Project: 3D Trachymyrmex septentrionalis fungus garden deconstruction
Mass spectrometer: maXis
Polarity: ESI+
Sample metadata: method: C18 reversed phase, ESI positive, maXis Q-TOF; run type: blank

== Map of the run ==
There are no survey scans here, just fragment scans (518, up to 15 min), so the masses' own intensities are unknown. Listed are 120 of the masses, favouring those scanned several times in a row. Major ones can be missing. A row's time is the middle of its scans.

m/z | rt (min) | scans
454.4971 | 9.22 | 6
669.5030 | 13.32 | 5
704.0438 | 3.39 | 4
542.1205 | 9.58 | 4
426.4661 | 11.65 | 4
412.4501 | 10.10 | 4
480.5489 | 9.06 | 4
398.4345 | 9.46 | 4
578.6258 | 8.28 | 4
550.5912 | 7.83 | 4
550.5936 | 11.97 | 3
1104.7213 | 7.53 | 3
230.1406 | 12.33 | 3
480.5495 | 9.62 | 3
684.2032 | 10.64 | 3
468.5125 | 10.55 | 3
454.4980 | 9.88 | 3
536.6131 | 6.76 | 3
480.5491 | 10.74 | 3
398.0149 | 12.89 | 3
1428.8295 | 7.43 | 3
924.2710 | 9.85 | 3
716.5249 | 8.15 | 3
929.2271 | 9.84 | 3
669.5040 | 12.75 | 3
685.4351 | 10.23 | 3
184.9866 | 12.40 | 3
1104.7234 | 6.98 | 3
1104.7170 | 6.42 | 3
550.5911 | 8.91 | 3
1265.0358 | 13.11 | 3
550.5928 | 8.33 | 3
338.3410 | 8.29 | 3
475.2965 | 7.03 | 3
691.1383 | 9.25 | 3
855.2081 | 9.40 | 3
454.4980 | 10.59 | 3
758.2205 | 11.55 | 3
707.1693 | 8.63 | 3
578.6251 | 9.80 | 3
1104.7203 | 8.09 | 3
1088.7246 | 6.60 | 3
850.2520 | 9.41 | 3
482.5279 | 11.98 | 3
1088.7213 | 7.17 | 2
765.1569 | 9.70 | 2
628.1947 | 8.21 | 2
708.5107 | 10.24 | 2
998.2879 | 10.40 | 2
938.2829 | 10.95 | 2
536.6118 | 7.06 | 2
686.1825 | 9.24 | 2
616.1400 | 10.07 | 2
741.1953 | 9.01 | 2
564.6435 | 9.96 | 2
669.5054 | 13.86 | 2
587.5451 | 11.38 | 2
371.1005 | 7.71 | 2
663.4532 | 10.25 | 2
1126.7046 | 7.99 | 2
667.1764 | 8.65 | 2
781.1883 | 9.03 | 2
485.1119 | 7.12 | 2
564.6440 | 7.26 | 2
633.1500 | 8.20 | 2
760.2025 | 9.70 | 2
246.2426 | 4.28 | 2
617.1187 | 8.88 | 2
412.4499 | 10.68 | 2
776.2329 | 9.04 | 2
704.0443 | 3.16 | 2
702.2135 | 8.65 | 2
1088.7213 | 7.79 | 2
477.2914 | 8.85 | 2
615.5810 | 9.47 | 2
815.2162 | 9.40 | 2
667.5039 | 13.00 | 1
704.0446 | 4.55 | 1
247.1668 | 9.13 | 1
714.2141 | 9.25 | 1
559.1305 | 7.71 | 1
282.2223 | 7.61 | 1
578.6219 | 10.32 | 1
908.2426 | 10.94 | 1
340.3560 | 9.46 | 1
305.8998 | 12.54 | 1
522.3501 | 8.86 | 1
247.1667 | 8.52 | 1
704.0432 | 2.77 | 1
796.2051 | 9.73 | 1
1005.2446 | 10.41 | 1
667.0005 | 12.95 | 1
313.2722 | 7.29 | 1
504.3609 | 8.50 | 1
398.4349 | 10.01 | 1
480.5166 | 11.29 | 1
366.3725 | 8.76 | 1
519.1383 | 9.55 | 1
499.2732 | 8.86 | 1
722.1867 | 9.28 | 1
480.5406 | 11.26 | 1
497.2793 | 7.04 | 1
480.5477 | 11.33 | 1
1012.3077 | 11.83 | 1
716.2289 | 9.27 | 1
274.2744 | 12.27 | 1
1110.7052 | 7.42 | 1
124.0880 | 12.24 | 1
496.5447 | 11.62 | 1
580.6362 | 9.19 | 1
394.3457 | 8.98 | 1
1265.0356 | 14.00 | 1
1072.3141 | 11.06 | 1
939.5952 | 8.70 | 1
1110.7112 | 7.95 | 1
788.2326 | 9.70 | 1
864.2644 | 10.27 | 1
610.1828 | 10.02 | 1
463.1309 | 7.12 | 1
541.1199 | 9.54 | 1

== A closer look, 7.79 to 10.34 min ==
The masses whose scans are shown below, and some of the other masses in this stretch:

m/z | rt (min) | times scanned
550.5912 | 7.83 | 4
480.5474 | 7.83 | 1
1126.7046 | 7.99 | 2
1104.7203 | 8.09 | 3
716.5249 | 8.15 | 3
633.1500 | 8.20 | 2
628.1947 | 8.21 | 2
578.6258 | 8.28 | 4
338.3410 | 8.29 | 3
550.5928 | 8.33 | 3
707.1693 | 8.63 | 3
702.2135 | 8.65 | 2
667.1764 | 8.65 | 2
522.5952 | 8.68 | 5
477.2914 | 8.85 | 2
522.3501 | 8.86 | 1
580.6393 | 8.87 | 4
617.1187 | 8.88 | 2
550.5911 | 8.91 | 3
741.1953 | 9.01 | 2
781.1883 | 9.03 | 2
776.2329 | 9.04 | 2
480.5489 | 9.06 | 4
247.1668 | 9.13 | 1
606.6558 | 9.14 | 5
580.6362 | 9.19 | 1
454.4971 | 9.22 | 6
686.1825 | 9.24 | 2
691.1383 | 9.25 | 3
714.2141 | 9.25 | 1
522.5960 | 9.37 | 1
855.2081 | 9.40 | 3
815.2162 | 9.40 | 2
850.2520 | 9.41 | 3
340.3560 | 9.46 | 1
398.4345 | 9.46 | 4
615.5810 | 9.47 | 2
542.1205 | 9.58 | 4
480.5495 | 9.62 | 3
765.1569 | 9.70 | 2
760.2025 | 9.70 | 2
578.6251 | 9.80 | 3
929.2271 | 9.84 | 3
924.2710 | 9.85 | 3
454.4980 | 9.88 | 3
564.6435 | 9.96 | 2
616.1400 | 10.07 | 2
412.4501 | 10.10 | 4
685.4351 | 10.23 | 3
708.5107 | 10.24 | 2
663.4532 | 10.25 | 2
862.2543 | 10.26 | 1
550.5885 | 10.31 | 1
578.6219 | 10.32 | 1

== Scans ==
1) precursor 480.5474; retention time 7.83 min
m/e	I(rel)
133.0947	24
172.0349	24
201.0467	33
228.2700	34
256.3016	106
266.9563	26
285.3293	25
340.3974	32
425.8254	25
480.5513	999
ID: Best ion formula, uncertain: C33H70N+. This scan alone may not settle the call.

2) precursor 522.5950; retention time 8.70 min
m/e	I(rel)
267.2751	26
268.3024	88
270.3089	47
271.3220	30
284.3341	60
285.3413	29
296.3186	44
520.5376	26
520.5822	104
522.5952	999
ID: Best ion formula, uncertain: C36H76N+.

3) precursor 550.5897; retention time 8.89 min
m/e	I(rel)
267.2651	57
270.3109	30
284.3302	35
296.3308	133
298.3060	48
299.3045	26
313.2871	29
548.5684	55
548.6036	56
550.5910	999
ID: Best ion formula, uncertain: C37H76NO+. This scan alone may not settle the call.

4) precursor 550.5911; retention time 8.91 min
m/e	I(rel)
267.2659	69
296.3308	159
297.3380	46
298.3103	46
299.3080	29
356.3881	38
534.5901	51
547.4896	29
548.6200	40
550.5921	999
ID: Best ion formula, uncertain: C37H76NO+.

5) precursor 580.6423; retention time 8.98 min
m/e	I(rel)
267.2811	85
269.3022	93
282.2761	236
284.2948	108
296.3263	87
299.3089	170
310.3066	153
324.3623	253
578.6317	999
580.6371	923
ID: Best ion formula, uncertain: C39H82NO+. This scan alone may not settle the call.

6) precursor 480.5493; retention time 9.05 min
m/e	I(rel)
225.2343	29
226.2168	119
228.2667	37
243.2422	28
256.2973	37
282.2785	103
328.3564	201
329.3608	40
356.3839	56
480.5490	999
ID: Best ion formula, uncertain: C33H70N+.

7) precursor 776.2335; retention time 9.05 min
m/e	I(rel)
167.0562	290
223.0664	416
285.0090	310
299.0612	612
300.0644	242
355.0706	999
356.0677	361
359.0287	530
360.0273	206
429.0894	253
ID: Reads as siloxane background ion. Estimated probability 0.95.

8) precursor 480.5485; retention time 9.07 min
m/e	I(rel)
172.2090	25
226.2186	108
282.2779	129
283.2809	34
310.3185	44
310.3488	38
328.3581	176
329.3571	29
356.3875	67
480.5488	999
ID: Best ion formula, uncertain: C33H70N+. This scan alone may not settle the call.

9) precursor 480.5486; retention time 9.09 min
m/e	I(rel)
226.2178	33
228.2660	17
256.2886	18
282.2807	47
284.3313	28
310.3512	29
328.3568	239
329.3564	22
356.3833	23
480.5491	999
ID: Best ion formula, uncertain: C33H70N+.

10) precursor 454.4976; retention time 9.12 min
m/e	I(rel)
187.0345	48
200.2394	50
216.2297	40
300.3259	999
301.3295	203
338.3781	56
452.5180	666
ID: Best ion formula, uncertain: C30H64NO+. Estimated probability 0.81.
Annotated peaks: 300.3259: C19H42NO+ | 338.3781: C23H48N+

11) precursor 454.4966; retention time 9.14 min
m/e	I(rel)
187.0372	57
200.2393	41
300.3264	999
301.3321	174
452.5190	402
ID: Best ion formula, uncertain: C30H64NO+. Estimated probability 0.81.
Annotated peaks: 200.2393: C13H30N+ | 300.3264: C19H42NO+

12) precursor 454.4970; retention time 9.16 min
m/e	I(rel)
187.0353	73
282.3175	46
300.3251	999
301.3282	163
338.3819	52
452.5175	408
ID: Best ion formula, uncertain: C30H64NO+. Estimated probability 0.81.
Annotated peaks: 282.3175: C19H40N+ | 300.3251: C19H42NO+

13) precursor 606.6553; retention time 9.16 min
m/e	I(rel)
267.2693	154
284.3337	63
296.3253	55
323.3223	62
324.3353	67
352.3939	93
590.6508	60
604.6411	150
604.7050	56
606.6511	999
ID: Tentative formulas, best first: C41H84NO+, score 0.26.

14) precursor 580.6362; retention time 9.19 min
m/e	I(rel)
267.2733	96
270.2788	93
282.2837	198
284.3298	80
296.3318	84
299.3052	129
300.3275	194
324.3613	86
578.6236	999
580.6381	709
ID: Tentative formulas, best first: C39H82NO+, score 0.26.

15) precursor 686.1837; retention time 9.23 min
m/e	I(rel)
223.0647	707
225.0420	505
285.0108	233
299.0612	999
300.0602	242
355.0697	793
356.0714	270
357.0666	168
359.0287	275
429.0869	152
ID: Reads as siloxane background ion. Estimated probability 0.95.

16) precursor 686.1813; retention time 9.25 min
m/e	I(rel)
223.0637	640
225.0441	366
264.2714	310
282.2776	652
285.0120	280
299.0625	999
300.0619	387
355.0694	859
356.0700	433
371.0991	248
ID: Reads as siloxane background ion. Estimated probability 0.95.

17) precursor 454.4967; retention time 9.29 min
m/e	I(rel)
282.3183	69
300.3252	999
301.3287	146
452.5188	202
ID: Best ion formula, uncertain: C30H64NO+. Estimated probability 0.81.
Annotated peaks: 282.3183: C19H40N+ | 300.3252: C19H42NO+

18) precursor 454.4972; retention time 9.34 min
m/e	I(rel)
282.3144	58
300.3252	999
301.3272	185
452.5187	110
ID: Best ion formula, uncertain: C30H64NO+. Estimated probability 0.81.
Annotated peaks: 300.3252: C19H42NO+

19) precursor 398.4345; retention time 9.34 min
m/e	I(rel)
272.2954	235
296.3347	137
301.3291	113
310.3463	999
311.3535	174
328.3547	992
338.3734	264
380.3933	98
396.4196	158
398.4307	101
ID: Ion formula C26H56NO+; adduct and structure open. This scan alone may not settle the call.

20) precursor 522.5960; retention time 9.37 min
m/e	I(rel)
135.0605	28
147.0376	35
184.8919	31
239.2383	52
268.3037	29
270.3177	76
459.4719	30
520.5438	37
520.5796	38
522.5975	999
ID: Best ion formula, uncertain: C36H76N+.

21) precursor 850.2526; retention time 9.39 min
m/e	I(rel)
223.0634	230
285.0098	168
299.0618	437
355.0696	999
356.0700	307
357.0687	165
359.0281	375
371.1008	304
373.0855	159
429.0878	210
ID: Reads as siloxane background ion. Estimated probability 0.95.

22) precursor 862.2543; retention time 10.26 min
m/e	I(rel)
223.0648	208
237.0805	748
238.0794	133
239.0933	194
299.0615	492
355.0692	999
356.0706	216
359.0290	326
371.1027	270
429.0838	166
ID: Reads as siloxane background ion. Estimated probability 0.95.

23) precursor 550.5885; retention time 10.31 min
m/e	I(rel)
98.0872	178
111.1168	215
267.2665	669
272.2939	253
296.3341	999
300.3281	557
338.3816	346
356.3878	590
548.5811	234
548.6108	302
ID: Best ion formula, uncertain: C37H76NO+. This scan alone may not settle the call.

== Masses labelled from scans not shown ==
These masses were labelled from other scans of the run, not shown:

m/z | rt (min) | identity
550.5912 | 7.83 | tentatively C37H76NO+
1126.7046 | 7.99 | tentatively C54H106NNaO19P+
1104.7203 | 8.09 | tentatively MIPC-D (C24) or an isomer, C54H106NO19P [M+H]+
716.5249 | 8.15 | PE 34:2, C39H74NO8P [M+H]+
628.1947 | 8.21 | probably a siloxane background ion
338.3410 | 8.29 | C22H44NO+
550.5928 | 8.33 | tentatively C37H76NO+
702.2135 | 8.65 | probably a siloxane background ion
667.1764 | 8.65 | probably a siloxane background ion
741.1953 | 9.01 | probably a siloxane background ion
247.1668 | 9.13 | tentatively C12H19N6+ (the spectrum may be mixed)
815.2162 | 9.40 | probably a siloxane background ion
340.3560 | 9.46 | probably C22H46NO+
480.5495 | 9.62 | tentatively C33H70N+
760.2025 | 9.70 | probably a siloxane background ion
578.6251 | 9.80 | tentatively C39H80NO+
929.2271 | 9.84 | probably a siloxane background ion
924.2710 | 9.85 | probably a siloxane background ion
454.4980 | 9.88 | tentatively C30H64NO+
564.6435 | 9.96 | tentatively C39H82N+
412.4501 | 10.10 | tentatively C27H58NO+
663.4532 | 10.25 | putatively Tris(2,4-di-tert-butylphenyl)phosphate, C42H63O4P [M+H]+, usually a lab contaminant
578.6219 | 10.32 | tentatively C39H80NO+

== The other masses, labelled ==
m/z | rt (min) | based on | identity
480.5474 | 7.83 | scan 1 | tentatively C33H70N+
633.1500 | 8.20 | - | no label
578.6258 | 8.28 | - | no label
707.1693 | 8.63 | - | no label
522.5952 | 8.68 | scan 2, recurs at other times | tentatively C36H76N+ (perhaps background, or a peak's tail)
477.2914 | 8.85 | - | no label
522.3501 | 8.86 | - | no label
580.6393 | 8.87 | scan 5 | tentatively C39H82NO+
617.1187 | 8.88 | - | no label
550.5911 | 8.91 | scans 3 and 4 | tentatively C37H76NO+
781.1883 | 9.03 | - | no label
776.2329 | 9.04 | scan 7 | probably a siloxane background ion
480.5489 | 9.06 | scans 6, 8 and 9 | tentatively C33H70N+
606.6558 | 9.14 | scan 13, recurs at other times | no label (perhaps background, or a peak's tail)
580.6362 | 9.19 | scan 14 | no label
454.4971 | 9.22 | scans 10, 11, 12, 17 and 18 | tentatively C30H64NO+
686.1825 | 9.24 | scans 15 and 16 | probably a siloxane background ion
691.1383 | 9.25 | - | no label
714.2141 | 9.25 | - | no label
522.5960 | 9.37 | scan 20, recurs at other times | tentatively C36H76N+ (perhaps background, or a peak's tail)
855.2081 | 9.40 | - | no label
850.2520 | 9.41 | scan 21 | probably a siloxane background ion
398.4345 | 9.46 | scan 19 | probably C26H56NO+
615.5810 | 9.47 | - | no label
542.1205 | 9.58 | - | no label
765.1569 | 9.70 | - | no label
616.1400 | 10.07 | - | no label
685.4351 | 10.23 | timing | probably [M+Na]+ of the molecule that gives 663.4532 (putatively Tris(2,4-di-tert-butylphenyl)phosphate), usually a lab contaminant
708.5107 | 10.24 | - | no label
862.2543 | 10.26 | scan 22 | probably a siloxane background ion
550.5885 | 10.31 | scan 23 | tentatively C37H76NO+

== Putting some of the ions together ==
- At 10.25 min, 2 masses probably come from one molecule, putatively Tris(2,4-di-tert-butylphenyl)phosphate (C42H63O4P), usually a lab contaminant: 663.4532 [M+H]+ and 685.4351 [M+Na]+.